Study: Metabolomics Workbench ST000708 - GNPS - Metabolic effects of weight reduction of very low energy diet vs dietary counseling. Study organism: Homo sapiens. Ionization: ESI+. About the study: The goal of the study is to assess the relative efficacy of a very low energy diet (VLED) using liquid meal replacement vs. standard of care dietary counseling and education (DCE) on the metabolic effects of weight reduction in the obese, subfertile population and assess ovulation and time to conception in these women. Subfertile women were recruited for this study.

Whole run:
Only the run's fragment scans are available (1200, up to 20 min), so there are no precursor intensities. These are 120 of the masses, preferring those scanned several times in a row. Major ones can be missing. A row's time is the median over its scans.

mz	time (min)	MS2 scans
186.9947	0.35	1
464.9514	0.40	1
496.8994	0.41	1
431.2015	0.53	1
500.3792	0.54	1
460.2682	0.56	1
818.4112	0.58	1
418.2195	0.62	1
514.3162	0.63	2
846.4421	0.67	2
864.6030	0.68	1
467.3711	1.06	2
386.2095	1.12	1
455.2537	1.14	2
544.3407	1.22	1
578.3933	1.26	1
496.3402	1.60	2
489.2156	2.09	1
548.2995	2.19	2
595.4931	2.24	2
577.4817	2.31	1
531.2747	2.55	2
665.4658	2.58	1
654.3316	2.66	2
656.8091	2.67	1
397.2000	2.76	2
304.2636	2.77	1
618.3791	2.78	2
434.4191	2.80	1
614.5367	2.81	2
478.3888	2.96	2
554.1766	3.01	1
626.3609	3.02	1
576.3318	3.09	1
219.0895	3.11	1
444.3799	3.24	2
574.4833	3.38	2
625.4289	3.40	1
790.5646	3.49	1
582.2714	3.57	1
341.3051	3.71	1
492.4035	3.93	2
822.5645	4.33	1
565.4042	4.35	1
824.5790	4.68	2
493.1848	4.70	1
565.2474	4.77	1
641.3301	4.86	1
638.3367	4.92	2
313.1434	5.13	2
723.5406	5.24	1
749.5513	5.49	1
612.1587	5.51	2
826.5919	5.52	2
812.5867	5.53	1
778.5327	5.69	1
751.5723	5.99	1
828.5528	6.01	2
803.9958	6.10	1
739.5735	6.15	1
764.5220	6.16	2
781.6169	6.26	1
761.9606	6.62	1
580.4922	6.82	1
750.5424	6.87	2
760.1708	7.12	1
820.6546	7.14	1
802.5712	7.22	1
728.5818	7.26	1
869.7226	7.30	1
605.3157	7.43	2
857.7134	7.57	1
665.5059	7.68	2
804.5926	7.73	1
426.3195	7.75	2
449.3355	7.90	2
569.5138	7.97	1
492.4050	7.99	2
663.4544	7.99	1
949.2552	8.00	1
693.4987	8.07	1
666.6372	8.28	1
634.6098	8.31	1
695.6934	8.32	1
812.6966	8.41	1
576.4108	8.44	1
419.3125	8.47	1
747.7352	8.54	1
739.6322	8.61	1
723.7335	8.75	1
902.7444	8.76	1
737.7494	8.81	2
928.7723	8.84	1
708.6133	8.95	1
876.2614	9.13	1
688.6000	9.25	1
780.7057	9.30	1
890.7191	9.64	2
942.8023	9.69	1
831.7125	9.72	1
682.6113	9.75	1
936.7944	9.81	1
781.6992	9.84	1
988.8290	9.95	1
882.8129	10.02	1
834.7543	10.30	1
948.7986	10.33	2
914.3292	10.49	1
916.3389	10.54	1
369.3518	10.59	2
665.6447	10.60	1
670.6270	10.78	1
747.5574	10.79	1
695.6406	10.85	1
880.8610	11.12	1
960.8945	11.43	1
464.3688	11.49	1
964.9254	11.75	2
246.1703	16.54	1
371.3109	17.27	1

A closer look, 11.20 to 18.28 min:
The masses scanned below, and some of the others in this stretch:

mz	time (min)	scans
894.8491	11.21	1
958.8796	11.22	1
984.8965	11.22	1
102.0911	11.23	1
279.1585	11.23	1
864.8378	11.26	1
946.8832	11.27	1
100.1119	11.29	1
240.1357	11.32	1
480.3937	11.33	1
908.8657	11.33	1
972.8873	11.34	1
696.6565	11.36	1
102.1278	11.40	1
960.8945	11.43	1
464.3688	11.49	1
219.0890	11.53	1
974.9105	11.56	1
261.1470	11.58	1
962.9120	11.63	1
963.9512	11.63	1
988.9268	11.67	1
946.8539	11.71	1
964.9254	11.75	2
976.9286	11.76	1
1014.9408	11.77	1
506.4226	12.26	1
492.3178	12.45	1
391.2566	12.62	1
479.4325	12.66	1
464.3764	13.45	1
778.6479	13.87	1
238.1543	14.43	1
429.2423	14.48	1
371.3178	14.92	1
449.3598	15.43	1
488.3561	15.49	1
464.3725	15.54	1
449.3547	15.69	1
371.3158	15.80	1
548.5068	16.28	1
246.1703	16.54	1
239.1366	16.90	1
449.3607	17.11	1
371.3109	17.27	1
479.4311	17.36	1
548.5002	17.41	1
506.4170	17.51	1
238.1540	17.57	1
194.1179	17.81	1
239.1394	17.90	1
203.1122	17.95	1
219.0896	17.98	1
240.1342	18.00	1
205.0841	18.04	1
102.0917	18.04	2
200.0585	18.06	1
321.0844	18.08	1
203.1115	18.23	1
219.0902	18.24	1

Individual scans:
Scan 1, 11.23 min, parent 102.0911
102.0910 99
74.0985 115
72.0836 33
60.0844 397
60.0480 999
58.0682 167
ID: Tentative composition C5H12NO+. Much of the strong signal is not assigned to this ion.

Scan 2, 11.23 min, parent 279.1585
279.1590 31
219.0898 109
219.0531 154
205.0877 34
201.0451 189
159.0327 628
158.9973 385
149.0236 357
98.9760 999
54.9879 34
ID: Likely calcium adduct ion: CaC10H27N2O4+. Estimated probability 0.73.

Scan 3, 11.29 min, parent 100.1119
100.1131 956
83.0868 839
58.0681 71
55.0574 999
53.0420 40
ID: The ion is C6H14N+. This scan alone may not settle the call.

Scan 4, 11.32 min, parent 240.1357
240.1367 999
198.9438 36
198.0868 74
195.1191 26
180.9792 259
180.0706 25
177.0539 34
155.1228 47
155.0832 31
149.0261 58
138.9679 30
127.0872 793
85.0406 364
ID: Small ions: 127.0872 C6H11N2O+, 85.0406 C3H5N2O+.

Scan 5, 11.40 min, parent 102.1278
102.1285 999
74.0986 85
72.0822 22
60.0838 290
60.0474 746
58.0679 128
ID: Tentative composition C6H16N+. Much of the strong signal is not assigned to this ion.

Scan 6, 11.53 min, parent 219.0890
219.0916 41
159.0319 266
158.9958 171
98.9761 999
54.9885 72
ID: Likely metal adduct ion. Estimated probability 0.71.

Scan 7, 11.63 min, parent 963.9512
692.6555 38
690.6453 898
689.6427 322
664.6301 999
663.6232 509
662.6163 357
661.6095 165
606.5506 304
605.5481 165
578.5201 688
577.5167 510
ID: Tentative composition C62H124NO5+. The selected precursor is its M+1 isotope peak.

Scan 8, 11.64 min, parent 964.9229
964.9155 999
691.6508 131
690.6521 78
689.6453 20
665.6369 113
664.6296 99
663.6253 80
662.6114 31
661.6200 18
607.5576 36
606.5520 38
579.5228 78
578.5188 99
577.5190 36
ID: Tentative composition C61H120NO6+. The selected precursor is its M+2 isotope peak. Estimated probability 0.69.

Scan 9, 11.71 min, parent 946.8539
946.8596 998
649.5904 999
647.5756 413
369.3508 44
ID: Tentative composition C63H112NO4+. Estimated probability 0.64.
Annotated peaks:
369.3508 C27H45+
647.5756 C45H75O2+
649.5904 C45H77O2+
946.8596 precursor
Candidates for C63H108O4 [M+NH4]+, with the chance of each:
20% CCCCCC=CCC=CCCCCCCCC(=O)OC(CC=CCCCCCCCC(=O)OC1CCC2(C)C(=CCC3C2CCC2(C)C(C(C)CCCC(C)C)CCC32)C1)CCCCCC (in silico)
80% none of these

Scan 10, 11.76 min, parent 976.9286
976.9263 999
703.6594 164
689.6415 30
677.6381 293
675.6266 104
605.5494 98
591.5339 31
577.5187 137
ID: The ion is C62H122NO6+. Estimated probability 1.00. Likely class: Glycerolipids.
Annotated peaks:
577.5187 C37H69O4+
591.5339 C38H71O4+
605.5494 C39H73O4+
675.6266 C44H83O4+
689.6415 C45H85O4+
703.6594 C46H87O4+
976.9263 precursor

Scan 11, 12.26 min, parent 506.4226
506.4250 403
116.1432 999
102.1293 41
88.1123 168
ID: Small ions: 116.1432 C7H18N+, 88.1123 C5H14N+. Formula candidates: C31H56NO4+, score 0.30.

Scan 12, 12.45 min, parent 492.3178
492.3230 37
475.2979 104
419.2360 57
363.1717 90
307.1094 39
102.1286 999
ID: Small ions: 102.1286 C6H16N+. Formula candidates: C24H46NO9+, score 0.23.

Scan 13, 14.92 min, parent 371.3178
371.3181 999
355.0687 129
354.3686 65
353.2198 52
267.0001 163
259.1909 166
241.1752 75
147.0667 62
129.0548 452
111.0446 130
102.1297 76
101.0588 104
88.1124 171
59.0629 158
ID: Small ions: 129.0548 C6H9O3+, 111.0446 C6H7O2+, 88.1124 C5H14N+.

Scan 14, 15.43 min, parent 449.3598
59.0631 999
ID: The ion is C26H50NaO4+. This ion alone may not settle the call.

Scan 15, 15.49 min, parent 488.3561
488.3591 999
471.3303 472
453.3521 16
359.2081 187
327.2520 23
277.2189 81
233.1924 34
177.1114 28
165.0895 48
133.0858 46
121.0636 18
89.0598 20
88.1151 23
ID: Tentatively CC(C)(C)CC(C)(C)c1ccc(OCCOCCOCCOCCOCCOCCO)cc1 or a related isomer (C26H46O7, [M+NH4]+). Estimated probability 0.53. Likely class: Benzene and substituted derivatives.
Annotated peaks:
327.2520 C19H35O4+
359.2081 C18H31O7+
471.3303 C26H47O7+
488.3591 precursor
Candidates for C26H46O7 [M+NH4]+, with the chance of each:
46% CC(C)(C)CC(C)(C)c1ccc(OCCOCCOCCOCCOCCOCCO)cc1
54% none of these

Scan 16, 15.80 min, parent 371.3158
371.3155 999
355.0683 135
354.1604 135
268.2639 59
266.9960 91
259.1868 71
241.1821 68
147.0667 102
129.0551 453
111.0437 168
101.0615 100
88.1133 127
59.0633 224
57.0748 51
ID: Tentative composition C22H43O4+. This scan alone may not settle the call.

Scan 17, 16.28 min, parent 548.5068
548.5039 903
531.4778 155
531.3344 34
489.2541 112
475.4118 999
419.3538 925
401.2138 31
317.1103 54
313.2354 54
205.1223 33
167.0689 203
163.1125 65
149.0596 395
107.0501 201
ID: Small ions: 163.1125 C11H15O+, 107.0501 C7H7O+.

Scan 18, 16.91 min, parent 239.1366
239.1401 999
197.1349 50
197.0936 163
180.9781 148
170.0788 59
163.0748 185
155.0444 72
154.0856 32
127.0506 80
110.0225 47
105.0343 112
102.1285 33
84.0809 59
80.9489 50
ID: Small ions: 155.0444 C6H7N2O3+, 102.1285 C6H16N+, 84.0809 C5H10N+. Commonly read as 84.0809 (lysine or pipecolate immonium), though other structures fit.

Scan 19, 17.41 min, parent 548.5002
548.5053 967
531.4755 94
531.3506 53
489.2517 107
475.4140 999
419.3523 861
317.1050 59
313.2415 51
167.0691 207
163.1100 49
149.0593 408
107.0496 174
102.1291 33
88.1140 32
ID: Likely Irganox 1076, CCCCCCCCCCCCCCCCCCOC(=O)CCc1cc(C(C)(C)C)c(O)c(C(C)(C)C)c1 or a close isomer (C35H62O3, [M+NH4]+). Estimated probability 0.86. Likely class: Fatty Acyls.
Annotated peaks:
107.0496 C7H7O+
149.0593 C9H9O2+
419.3523 C27H47O3+
475.4140 C31H55O3+
531.4755 C35H63O3+
548.5053 precursor
Candidates for C35H62O3 [M+NH4]+, with the chance of each:
38% Irganox 1076, CCCCCCCCCCCCCCCCCCOC(=O)CCc1cc(C(C)(C)C)c(O)c(C(C)(C)C)c1
3% octadecyl 3-(2,3-ditert-butyl-4-hydroxyphenyl)propanoate, CCCCCCCCCCCCCCCCCCOC(=O)CCc1ccc(O)c(C(C)(C)C)c1C(C)(C)C
59% none of these

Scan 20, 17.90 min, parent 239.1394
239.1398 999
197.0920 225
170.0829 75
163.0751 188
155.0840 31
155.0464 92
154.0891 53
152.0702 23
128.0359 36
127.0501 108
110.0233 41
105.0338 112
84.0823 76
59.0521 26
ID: Tentative composition C12H19N2O3+. This spectrum alone may not be enough to confirm it. Estimated probability 0.65.
Annotated peaks:
105.0338 C7H5O+
110.0233 C5H4NO2+
127.0501 C5H7N2O2+
152.0702 C8H10NO2+
163.0751 C10H11O2+
197.0920 C9H13N2O3+
239.1398 precursor
Candidates for C12H15NO3 [M+NH4]+, with the chance of each:
22% Carbofuran, CNC(=O)Oc1cccc2c1OC(C)(C)C2
78% none of these

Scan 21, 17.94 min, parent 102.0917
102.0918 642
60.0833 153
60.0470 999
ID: Tentative composition C5H12NO+.

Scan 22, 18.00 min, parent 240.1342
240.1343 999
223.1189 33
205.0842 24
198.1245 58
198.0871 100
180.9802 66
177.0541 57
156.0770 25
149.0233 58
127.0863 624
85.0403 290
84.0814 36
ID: Tentative composition C11H18N3O3+. Estimated probability 0.59.
Annotated peaks:
84.0814 C5H10N+
85.0403 C3H5N2O+
127.0863 C6H11N2O+
198.0871 C8H12N3O3+
198.1245 C9H16N3O2+
240.1343 precursor

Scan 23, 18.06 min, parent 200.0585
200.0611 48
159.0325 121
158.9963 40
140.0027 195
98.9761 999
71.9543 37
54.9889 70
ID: Likely calcium adduct ion: CaC7H14NO3+. Estimated probability 0.58.

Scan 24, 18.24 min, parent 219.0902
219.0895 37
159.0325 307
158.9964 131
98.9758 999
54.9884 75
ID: Likely metal adduct ion. Estimated probability 0.71.

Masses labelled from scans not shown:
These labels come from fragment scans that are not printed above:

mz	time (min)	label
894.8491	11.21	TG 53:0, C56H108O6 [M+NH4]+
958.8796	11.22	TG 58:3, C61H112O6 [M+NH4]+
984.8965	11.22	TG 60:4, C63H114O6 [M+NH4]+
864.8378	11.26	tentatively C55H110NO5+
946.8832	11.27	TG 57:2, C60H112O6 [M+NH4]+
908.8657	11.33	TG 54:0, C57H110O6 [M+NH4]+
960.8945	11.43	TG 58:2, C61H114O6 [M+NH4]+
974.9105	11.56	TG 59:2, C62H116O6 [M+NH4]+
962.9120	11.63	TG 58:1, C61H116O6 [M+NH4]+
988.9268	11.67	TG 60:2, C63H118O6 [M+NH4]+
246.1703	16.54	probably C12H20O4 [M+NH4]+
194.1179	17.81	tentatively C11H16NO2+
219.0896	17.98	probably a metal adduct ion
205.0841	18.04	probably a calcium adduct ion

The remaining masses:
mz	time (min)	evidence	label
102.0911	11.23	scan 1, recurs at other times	tentatively C5H12NO+ (the spectrum may be mixed) (perhaps background, or a peak's tail)
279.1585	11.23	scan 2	probably a calcium adduct ion
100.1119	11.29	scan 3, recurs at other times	probably C6H14N+ (perhaps background, or a peak's tail)
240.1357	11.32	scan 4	unknown
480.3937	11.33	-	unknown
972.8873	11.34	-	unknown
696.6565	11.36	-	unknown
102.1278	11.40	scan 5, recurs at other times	tentatively C6H16N+ (the spectrum may be mixed) (perhaps background, or a peak's tail)
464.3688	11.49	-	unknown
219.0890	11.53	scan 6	probably a metal adduct ion
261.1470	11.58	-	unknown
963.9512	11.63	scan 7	perhaps an isotope peak of C62H124NO5+
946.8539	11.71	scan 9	tentatively C63H112NO4+
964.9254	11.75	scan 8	perhaps an isotope peak of C61H120NO6+
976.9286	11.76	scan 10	C62H122NO6+
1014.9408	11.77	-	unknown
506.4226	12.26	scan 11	unknown
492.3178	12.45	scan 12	unknown
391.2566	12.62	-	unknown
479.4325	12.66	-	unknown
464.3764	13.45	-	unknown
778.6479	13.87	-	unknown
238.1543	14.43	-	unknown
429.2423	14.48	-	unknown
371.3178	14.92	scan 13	unknown
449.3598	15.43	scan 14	probably C26H50NaO4+
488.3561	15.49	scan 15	tentatively CC(C)(C)CC(C)(C)c1ccc(OCCOCCOCCOCCOCCOCCO)cc1 or an isomer, C26H46O7 [M+NH4]+, usually a lab contaminant
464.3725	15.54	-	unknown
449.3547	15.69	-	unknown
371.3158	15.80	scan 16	tentatively C22H43O4+
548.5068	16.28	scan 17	unknown
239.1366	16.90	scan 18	unknown
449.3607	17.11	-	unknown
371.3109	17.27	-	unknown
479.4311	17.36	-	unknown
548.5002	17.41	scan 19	likely Irganox 1076 or an isomer, C35H62O3 [M+NH4]+, usually a lab contaminant
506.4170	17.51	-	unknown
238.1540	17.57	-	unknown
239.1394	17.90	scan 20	tentatively C12H19N2O3+
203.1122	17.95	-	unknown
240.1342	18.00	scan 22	tentatively C11H18N3O3+
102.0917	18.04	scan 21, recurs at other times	tentatively C5H12NO+ (perhaps background, or a peak's tail)
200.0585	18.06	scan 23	probably a calcium adduct ion
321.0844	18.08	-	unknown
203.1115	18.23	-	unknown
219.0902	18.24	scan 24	probably a metal adduct ion